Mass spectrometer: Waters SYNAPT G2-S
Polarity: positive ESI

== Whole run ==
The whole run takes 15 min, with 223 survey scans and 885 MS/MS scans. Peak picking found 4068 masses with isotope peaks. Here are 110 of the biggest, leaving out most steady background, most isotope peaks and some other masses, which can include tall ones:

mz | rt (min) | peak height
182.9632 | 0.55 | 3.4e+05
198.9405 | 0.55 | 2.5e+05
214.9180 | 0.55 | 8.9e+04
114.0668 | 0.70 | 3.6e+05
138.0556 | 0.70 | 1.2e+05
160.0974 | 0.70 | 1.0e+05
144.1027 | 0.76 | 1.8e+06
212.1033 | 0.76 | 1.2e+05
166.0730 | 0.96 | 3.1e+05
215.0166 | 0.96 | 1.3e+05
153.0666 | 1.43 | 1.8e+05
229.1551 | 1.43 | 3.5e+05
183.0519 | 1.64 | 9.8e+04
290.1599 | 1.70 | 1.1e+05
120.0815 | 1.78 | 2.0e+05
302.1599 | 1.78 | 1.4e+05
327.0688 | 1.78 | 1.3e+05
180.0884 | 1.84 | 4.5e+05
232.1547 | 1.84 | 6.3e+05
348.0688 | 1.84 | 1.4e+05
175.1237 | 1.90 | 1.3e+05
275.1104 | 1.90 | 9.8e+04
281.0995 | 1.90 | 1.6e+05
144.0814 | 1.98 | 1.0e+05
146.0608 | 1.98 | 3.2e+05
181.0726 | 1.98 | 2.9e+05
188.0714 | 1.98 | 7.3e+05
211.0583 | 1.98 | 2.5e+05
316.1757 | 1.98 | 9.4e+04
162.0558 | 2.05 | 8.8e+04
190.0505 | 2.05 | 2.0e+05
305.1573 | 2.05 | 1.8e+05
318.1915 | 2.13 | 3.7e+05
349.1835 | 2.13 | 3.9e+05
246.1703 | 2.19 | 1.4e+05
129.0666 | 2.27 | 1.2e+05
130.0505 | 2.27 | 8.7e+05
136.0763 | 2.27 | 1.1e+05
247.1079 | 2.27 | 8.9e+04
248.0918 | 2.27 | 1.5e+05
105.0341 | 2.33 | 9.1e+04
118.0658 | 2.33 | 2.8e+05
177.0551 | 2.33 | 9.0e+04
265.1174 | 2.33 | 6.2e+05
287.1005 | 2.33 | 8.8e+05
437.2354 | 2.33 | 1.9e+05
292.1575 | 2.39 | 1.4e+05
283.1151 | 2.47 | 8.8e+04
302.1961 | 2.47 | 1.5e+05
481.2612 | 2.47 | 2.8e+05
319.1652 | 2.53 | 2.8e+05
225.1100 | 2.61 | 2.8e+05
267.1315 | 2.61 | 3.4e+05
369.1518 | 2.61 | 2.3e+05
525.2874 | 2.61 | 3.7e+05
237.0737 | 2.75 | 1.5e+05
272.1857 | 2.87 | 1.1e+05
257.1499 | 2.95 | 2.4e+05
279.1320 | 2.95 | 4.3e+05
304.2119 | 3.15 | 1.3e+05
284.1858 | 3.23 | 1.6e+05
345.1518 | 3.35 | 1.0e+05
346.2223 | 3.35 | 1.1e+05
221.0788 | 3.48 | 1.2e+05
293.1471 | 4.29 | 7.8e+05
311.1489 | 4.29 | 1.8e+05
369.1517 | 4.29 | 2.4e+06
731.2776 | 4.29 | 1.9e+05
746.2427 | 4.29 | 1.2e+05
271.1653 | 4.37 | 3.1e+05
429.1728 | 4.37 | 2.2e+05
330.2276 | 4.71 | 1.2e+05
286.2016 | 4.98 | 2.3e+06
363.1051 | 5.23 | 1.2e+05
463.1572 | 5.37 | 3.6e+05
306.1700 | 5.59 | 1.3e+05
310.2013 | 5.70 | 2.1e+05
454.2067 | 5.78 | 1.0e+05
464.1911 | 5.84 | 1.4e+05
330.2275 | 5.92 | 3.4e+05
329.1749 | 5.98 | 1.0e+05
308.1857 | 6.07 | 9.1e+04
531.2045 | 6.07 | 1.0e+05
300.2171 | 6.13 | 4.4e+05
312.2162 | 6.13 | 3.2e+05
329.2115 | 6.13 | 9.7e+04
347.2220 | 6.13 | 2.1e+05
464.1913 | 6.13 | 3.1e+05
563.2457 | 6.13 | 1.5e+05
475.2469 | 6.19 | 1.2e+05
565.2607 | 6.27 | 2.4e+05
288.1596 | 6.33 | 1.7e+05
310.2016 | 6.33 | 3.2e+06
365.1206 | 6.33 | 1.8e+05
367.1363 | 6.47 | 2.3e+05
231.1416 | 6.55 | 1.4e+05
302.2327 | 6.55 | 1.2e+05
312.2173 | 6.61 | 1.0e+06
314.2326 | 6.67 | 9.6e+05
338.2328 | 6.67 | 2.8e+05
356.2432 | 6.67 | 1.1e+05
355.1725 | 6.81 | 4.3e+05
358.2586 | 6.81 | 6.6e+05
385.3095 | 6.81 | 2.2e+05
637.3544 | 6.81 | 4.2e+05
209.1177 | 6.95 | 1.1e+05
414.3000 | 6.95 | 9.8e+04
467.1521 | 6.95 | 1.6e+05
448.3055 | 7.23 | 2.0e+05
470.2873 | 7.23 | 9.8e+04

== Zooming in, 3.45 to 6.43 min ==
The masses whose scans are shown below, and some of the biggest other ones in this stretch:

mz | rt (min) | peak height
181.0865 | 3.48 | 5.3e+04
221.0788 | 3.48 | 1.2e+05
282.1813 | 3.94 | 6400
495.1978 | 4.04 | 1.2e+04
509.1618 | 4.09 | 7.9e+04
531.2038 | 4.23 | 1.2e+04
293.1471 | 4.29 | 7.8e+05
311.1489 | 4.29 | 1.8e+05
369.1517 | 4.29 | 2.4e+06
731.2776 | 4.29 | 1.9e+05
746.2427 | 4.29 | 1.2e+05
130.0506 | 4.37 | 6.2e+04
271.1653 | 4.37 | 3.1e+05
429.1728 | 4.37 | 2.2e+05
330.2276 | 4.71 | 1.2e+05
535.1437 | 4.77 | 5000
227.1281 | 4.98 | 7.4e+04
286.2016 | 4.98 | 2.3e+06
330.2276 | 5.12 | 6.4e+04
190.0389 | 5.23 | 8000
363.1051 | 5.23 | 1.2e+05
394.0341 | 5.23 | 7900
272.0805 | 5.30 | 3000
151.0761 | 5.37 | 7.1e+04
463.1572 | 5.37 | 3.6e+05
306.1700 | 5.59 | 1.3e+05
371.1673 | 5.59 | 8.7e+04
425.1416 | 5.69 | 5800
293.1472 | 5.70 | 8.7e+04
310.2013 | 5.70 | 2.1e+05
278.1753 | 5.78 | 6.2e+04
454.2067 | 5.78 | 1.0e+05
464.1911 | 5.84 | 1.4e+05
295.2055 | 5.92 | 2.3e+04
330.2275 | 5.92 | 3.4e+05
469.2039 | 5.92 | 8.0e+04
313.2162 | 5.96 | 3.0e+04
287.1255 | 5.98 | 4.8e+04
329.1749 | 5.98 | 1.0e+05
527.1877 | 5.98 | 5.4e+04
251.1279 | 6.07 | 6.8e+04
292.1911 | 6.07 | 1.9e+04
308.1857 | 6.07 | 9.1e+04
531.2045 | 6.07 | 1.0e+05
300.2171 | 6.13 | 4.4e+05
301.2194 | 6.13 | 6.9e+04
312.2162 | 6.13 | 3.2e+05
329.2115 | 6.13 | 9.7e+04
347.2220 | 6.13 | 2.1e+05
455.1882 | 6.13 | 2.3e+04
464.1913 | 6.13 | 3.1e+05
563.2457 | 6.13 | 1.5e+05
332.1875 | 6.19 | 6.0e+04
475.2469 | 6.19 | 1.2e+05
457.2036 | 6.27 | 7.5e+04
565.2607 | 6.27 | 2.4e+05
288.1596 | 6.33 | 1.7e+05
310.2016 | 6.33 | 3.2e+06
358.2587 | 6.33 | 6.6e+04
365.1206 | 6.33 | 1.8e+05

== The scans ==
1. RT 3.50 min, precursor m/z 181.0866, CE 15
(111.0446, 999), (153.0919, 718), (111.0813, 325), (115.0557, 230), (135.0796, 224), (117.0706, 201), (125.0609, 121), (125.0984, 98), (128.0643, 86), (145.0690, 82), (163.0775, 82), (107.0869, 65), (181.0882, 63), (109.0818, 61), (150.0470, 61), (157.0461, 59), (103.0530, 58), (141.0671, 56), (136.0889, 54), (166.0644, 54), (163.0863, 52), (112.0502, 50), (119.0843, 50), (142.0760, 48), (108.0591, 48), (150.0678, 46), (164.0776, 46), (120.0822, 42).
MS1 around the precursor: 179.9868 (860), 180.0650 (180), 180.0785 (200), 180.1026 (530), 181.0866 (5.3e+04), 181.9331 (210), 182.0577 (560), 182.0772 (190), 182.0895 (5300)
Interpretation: Likely formula C10H12O3 ([M+H]+, ion C10H13O3+). (p = 0.86).
Assigned peaks: 181.0882 C10H13O3+ precursor; 153.0919 C9H13O2+ loss of CO; 135.0796 C9H11O+ loss of CH2O2; 125.0609 C7H9O2+ loss of C3H4O; 119.0843 C9H11+ loss of CH2O3; 117.0706 C9H9+ loss of CH2O2 + H2O; 115.0557 C9H7+; 111.0813 C7H11O+ loss of C3H2O2; 111.0446 C6H7O2+ loss of C4H6O; 107.0869 C8H11+ loss of C2H2O3; 103.0530 C8H7+ loss of C2H6O3

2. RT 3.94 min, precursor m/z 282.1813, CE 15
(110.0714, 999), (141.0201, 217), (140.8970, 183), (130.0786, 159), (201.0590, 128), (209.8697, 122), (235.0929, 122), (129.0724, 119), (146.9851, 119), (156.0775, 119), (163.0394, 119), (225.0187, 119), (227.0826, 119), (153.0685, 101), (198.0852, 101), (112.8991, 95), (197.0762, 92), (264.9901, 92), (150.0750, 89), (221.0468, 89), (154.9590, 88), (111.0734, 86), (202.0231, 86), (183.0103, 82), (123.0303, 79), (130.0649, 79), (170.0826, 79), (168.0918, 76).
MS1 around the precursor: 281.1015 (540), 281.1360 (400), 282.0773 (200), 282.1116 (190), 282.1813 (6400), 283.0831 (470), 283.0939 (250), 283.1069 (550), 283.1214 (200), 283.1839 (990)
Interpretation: Ranked ion formulas (unconfirmed): C14H24N3O3+ 0.11.

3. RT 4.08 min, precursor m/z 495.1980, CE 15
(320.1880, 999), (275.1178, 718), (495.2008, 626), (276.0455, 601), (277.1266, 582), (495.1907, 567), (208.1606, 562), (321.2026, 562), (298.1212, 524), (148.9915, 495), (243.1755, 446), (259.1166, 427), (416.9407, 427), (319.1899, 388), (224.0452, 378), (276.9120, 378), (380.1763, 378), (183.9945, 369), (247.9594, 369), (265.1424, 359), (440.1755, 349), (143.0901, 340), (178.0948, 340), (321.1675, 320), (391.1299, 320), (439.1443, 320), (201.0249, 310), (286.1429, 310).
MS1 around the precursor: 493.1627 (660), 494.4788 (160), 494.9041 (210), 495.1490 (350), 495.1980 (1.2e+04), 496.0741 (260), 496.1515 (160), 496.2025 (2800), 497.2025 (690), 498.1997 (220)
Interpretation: Not annotated.

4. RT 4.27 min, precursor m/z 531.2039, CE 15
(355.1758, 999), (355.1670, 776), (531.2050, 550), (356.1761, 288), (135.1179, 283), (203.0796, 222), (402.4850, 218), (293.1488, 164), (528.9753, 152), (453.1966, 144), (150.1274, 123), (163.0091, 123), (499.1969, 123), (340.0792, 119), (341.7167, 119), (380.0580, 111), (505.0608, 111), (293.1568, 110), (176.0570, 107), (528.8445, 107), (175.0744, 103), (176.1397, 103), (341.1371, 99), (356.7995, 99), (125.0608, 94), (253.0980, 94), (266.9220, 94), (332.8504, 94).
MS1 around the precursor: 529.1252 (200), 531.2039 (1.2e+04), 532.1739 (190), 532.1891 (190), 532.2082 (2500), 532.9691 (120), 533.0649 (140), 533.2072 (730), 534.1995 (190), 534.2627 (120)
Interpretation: Losses from the precursor: C6H8O6 to 355.1758. Low-mass fragments fit 135.1179 C10H15+, 125.0608 C7H9O2+.

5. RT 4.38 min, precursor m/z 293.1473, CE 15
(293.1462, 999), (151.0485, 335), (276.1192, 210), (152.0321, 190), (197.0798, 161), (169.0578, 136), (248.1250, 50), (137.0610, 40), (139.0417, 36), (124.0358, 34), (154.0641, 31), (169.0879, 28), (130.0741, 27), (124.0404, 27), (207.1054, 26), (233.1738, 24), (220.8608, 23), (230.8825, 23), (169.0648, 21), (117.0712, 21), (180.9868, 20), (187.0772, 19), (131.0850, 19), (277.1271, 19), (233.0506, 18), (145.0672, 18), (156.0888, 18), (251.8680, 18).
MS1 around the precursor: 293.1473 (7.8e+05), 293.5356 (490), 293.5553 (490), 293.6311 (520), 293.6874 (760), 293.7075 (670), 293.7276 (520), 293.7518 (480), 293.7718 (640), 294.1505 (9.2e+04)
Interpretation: Likely formula C13H22N2O4 ([M+Na]+, ion C13H22N2NaO4+). (p = 0.98). Likely class: Carboxylic acids and derivatives.
Assigned peaks: 293.1462 C13H22N2NaO4+ precursor; 276.1192 C13H19NNaO4+ loss of NH3; 248.1250 C12H19NNaO3+ loss of CH3NO; 169.0648 C12H9O+; 169.0578 C5H10N2NaO3+ loss of C8H12O; 152.0321 C5H7NNaO3+ loss of C8H15NO; 151.0485 C5H8N2NaO2+ loss of C8H14O2; 137.0610 C8H9O2+ loss of C5H13N2NaO2; 131.0850 C10H11+; 124.0404 C6H6NO2+ loss of C7H16NNaO2; 124.0358 C4H7NNaO2+ loss of C9H15NO2; 117.0712 C9H9+

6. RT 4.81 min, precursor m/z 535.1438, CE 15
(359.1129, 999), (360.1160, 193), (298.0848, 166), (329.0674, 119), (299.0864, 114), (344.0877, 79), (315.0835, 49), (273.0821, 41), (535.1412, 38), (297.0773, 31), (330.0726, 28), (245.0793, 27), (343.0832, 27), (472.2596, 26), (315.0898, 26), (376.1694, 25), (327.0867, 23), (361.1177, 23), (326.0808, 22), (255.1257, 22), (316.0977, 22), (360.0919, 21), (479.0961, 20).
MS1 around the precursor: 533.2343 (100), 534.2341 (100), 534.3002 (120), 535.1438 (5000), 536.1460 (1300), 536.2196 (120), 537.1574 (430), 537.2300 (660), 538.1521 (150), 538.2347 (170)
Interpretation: Likely formula C25H26O13 ([M+H]+, ion C25H27O13+). (p = 0.93). Likely class: Flavonoids.
Assigned peaks: 535.1412 C25H27O13+ precursor; 359.1129 C19H19O7+ loss of C6H8O6; 329.0674 C17H13O7+; 273.0821 C8H17O10+

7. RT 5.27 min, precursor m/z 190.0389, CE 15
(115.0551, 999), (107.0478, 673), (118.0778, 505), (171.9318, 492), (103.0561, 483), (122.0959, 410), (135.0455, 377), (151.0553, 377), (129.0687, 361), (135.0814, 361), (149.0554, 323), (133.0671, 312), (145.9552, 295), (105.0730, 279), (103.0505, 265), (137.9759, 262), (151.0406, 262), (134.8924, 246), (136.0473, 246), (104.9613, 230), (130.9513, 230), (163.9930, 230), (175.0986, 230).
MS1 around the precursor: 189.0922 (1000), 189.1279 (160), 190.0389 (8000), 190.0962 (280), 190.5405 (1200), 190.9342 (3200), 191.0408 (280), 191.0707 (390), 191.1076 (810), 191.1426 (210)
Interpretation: Unassigned.

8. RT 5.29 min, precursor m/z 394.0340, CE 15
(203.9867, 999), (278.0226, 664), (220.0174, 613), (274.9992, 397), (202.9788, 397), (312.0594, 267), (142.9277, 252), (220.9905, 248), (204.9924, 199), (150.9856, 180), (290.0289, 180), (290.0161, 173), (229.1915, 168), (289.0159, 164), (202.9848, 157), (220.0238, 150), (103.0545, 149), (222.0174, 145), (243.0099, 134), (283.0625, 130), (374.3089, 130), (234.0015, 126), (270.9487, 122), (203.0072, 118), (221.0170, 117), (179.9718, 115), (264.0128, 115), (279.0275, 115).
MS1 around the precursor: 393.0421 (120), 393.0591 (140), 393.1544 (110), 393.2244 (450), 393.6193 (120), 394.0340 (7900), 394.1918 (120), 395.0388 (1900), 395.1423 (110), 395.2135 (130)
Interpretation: Ranked ion formulas (unconfirmed): C16H13FN3O4S2+ 0.67; C15H12N3O8S+ 0.32. The first would be C16H12FN3O4S2 as [M+H]+. Assuming C16H13FN3O4S2+: fragment formulas: 312.0594 C16H11FN3OS+, 289.0159 C15H10FOS2+, 274.9992 C14H8FOS2+, 142.9277 CFO3S2+.

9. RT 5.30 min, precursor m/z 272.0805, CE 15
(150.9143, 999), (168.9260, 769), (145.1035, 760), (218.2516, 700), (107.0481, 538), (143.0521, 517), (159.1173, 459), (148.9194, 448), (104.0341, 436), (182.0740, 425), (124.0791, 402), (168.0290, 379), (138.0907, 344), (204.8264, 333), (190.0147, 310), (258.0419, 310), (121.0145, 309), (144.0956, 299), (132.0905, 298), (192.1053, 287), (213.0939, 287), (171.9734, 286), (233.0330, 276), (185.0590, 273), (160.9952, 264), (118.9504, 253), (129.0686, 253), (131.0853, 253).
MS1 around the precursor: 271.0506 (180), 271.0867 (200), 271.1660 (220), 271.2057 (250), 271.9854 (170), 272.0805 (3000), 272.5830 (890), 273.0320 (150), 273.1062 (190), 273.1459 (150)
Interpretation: Low-mass fragments fit 104.0341 C3H6NO3+.

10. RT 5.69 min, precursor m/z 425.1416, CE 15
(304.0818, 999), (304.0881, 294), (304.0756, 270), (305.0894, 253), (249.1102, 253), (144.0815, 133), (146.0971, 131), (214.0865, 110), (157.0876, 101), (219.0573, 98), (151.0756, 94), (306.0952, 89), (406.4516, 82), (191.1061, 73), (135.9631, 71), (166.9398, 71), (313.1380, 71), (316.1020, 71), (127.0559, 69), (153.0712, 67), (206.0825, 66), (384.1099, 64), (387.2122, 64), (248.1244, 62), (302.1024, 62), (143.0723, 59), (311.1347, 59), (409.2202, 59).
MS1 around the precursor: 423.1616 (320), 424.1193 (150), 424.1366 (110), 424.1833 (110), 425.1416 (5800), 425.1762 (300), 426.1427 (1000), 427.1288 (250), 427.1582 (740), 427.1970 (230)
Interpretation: Losses from the precursor: C6H8O6 to 249.1102. Low-mass fragments fit 146.0971 C10H12N+, 144.0815 C10H10N+. Ranked ion formulas (unconfirmed): C15H25N2O12+ 0.14.

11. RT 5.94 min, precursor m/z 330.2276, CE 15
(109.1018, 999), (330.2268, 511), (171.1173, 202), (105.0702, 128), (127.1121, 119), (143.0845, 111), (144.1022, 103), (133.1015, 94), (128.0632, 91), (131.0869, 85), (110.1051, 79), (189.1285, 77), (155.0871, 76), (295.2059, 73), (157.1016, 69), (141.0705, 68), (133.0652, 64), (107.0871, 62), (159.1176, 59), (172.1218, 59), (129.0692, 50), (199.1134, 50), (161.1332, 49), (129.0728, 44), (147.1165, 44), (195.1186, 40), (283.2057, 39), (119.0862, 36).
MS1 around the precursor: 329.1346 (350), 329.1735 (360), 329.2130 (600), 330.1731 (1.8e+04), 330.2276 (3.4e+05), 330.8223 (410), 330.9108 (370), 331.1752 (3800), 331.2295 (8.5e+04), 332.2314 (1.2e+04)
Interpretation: Best ion formula, uncertain: C17H32NO5+. (p = 0.60).
Assigned peaks: 330.2268 C17H32NO5+ precursor; 199.1134 C14H15O+; 171.1173 C13H15+; 161.1332 C12H17+; 159.1176 C12H15+; 157.1016 C12H13+; 155.0871 C12H11+; 147.1165 C11H15+; 144.1022 C7H14NO2+ loss of C10H18O3; 143.0845 C11H11+; 141.0705 C11H9+; 133.1015 C10H13+; 133.0652 C9H9O+; 131.0869 C10H11+; 129.0692 C10H9+; 127.1121 C8H15O+; 109.1018 C8H13+; 105.0702 C8H9+

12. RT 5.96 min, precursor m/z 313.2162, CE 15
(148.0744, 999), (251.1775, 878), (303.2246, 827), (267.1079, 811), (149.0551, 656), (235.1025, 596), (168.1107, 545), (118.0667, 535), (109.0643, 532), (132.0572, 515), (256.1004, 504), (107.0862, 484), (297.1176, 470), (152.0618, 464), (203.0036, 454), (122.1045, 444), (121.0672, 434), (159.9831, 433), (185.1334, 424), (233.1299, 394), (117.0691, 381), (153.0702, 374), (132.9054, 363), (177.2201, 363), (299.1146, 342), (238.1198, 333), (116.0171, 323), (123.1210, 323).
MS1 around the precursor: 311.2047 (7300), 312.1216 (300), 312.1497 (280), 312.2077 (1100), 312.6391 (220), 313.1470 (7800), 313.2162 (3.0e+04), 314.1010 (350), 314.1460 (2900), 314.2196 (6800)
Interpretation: Best ion formula, uncertain: C21H29O2+. Much of the strong signal is not assigned to this ion.

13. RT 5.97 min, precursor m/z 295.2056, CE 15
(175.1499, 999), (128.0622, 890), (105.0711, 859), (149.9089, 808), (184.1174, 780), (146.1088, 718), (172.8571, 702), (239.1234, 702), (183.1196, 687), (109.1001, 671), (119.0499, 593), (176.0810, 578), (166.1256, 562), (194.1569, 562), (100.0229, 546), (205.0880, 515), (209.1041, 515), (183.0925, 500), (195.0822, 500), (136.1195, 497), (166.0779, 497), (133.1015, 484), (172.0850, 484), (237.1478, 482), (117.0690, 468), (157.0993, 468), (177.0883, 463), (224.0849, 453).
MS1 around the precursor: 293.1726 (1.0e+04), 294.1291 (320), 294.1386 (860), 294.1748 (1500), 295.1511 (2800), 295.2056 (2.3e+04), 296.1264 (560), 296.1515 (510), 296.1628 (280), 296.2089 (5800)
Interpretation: Best ion formula, uncertain: C21H27O+. Another ion of the same compound would help confirm this. Much of the strong signal is not assigned to this ion.

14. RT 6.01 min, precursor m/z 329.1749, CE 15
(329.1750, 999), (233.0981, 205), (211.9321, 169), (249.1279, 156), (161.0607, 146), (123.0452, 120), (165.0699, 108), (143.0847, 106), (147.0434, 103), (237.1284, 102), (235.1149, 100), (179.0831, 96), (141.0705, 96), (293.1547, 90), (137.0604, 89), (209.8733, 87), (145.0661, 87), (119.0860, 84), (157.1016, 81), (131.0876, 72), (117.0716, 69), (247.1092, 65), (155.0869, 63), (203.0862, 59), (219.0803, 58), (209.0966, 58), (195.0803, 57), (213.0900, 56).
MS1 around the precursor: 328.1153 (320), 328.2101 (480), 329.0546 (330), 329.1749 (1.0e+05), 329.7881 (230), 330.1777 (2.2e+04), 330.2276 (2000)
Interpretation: Likely formula C20H24O4 ([M+H]+, ion C20H25O4+). (p = 0.79).
Assigned peaks: 329.1750 C20H25O4+ precursor; 293.1547 C20H21O2+ loss of 2 H2O; 249.1279 C18H17O+; 237.1284 C17H17O+ loss of C3H8O3; 233.0981 C17H13O+; 213.0900 C14H13O2+ loss of C6H12O2; 209.0966 C15H13O+ loss of C5H12O3; 195.0803 C14H11O+ loss of C6H14O3; 165.0699 C13H9+ loss of C7H16O4; 161.0607 C10H9O2+ loss of C10H16O2; 157.1016 C12H13+ loss of C8H12O4; 155.0869 C12H11+ loss of C8H14O4; 147.0434 C9H7O2+ loss of C11H18O2; 145.0661 C10H9O+ loss of C10H16O3; 143.0847 C11H11+ loss of C9H14O4; 141.0705 C11H9+ loss of C9H16O4; 137.0604 C8H9O2+ loss of C12H16O2; 123.0452 C7H7O2+; 119.0860 C9H11+

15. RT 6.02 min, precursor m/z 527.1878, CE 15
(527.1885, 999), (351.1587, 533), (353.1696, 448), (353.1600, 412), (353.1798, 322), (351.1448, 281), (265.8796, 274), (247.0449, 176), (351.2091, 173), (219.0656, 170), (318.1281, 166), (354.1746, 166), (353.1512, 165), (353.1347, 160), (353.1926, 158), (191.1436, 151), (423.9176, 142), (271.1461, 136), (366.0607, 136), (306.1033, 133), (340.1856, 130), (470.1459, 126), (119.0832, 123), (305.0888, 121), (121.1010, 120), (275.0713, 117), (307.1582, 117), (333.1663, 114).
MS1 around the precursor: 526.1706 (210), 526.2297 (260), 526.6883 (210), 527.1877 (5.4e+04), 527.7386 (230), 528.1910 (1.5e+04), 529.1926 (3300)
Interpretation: Best ion formula, uncertain: C26H32NaO10+. (p = 0.52).
Assigned peaks: 527.1885 C26H32NaO10+ precursor; 353.1696 C20H26NaO4+ loss of C6H6O6; 353.1347 C19H22NaO5+ loss of C7H10O5; 333.1663 C17H26NaO5+ loss of C9H6O5; 305.0888 C12H17O9+; 275.0713 C18H11O3+; 247.0449 C9H11O8+; 219.0656 C12H11O4+; 191.1436 C13H19O+; 121.1010 C9H13+

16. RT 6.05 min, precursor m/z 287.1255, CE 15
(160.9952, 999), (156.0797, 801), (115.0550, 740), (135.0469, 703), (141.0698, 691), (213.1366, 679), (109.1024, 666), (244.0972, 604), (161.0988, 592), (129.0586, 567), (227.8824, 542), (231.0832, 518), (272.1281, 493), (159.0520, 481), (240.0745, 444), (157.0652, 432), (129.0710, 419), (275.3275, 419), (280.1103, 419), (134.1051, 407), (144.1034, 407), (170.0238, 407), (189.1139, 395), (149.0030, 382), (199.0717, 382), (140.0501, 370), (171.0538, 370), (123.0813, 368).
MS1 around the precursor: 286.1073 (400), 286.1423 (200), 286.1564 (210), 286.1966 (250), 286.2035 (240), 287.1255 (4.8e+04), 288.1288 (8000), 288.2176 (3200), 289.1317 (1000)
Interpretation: Best ion formula, uncertain: C15H20NaO4+. A better scan would help confirm this. Much of the strong signal is not assigned to this ion.

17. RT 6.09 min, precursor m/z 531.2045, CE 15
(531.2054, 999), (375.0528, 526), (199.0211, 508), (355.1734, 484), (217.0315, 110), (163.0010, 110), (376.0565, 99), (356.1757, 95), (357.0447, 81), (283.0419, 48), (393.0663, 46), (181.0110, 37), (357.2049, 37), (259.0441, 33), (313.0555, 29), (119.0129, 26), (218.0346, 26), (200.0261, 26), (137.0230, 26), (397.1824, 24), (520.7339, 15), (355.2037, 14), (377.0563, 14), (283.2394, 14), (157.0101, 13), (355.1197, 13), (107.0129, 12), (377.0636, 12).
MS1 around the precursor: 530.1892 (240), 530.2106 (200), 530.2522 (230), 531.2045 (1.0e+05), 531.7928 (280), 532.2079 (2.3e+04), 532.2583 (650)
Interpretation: Likely formula C22H36O13 ([M+Na]+, ion C22H36NaO13+). (p = 0.98).
Assigned peaks: 531.2054 C22H36NaO13+ precursor; 397.1824 C18H30NaO8+ loss of C4H6O5; 375.0528 C12H16NaO12+ loss of C10H20O; 357.2049 C20H30NaO4+ loss of C2H6O9; 357.0447 C12H14NaO11+ loss of C10H22O2; 355.1734 C16H28NaO7+ loss of C6H8O6; 313.0555 C11H14NaO9+; 283.0419 C10H12NaO8+; 217.0315 C6H10NaO7+; 199.0211 C6H8NaO6+; 181.0110 C6H6NaO5+; 163.0010 C6H4NaO4+; 137.0230 C7H5O3+

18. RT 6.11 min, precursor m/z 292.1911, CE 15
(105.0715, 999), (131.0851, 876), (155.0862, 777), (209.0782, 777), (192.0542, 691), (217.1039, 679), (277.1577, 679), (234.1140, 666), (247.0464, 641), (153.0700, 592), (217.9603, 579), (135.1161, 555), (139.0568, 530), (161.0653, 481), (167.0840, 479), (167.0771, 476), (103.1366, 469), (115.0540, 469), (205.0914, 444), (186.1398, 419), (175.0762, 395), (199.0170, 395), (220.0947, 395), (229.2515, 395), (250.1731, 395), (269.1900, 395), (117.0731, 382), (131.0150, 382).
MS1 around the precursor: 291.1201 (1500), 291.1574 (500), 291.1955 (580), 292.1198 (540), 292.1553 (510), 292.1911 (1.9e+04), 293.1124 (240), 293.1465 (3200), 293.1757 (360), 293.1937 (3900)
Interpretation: Best ion formula, uncertain: C17H26NO3+. Much of the strong signal is not assigned to this ion.

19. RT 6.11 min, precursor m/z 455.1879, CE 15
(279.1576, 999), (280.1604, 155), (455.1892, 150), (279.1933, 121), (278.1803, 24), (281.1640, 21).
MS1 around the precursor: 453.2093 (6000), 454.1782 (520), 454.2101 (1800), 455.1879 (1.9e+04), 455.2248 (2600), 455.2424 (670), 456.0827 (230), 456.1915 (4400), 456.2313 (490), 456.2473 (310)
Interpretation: Best ion formula, uncertain: C22H31O10+. Another ion of the same compound would help confirm this. (p = 0.58).
Assigned peaks: 455.1892 C22H31O10+ precursor; 279.1933 C17H27O3+ loss of C5H4O7; 279.1576 C16H23O4+ loss of C6H8O6

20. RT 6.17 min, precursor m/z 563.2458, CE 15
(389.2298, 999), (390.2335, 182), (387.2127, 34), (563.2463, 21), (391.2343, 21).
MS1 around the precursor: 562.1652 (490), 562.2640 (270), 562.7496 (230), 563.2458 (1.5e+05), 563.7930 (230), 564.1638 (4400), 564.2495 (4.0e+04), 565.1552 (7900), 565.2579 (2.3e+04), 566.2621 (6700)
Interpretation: Best ion formula, uncertain: C27H40NaO11+. (p = 0.68).
Candidates for C27H40O11 [M+Na]+, with the chance of each: Tetrahydroaldosterone-3-glucuronide, CC12CCC(OC3OC(C(=O)O)C(O)C(O)C3O)CC1CCC1C2C2CC3(C(O)O2)C(C(=O)CO)CCC13 (0.04); CC12CCC(O)CC1CCC1C2C(=O)CC2(C)C1CCC2(O)C(=O)COC1OC(C(=O)O)C(O)C(O)C1O (0.03); CC12CCC(OC3OC(C(=O)O)C(O)C(O)C3O)CC1CCC1C2C(=O)CC2(C)C1CCC2(O)C(=O)CO (0.03); other (0.90)

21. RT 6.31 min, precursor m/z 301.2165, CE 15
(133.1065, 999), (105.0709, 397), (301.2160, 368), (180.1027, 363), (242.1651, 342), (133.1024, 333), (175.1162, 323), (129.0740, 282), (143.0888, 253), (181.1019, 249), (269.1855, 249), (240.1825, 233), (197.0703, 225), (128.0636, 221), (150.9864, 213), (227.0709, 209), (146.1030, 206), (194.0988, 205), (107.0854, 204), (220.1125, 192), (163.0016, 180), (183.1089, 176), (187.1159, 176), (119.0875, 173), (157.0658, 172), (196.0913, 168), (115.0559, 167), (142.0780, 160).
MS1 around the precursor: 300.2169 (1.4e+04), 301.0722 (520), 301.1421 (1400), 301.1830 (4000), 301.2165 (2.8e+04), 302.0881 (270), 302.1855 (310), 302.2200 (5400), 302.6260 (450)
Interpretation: Best ion formula, uncertain: C20H29O2+. Much of the strong signal is not assigned to this ion.

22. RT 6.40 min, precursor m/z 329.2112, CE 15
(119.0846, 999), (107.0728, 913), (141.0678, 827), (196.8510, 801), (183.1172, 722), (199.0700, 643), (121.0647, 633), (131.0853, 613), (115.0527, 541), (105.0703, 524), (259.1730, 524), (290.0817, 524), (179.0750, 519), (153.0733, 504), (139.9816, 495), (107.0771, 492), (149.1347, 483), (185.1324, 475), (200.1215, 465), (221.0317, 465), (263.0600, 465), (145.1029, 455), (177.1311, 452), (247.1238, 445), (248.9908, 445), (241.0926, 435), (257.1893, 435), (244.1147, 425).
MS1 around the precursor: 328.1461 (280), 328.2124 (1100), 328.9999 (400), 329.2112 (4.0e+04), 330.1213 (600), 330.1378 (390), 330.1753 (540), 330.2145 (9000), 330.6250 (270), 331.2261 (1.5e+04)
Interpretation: Best ion formula, uncertain: C21H29O3+. Much of the strong signal is not assigned to this ion.

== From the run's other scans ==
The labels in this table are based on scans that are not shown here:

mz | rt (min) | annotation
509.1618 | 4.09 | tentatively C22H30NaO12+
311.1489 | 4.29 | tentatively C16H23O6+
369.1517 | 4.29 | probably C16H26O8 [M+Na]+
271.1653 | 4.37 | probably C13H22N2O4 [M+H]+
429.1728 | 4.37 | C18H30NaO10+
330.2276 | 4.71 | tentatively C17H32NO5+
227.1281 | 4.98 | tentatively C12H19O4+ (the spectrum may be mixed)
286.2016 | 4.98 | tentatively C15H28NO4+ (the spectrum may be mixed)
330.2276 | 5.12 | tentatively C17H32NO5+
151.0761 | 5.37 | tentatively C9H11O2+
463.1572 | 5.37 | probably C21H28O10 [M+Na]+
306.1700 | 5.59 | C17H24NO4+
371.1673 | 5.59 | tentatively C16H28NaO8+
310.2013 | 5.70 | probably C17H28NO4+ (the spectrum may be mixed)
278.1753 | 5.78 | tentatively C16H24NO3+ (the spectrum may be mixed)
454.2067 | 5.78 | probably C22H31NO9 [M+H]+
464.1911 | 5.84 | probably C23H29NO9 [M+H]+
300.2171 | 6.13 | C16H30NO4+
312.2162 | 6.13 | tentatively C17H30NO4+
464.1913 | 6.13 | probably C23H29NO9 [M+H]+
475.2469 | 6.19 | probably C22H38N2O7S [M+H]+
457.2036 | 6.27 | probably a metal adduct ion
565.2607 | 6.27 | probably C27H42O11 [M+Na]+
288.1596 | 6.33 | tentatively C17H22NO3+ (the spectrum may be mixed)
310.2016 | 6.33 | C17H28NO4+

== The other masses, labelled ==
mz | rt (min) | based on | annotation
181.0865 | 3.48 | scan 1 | probably C10H12O3 [M+H]+
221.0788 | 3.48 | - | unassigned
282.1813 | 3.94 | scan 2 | unassigned
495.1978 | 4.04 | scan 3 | unassigned
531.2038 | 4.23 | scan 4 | unassigned
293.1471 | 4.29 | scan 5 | probably C13H22N2O4 [M+Na]+
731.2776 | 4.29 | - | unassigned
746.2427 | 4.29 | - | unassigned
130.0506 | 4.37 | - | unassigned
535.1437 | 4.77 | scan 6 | probably C25H26O13 [M+H]+
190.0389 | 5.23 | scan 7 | unassigned
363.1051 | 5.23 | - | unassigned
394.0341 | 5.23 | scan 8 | unassigned
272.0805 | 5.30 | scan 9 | unassigned
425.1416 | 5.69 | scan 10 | unassigned
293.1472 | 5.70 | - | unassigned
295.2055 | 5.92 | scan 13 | tentatively C21H27O+ (the spectrum may be mixed)
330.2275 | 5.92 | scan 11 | tentatively C17H32NO5+
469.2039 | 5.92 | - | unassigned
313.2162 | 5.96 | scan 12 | tentatively C21H29O2+ (the spectrum may be mixed)
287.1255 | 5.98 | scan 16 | tentatively C15H20NaO4+ (the spectrum may be mixed)
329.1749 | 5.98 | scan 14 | probably C20H24O4 [M+H]+
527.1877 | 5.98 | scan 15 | tentatively C26H32NaO10+
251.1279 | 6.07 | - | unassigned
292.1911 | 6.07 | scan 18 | tentatively C17H26NO3+ (the spectrum may be mixed)
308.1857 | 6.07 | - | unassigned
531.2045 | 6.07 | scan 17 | probably C22H36O13 [M+Na]+
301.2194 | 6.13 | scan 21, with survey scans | probably an isotope peak of 300.2171, and not the ion that its scan alone suggests
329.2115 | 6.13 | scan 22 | tentatively C21H29O3+ (the spectrum may be mixed)
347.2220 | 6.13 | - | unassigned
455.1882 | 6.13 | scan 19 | tentatively C22H31O10+
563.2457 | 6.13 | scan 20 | tentatively C27H40NaO11+
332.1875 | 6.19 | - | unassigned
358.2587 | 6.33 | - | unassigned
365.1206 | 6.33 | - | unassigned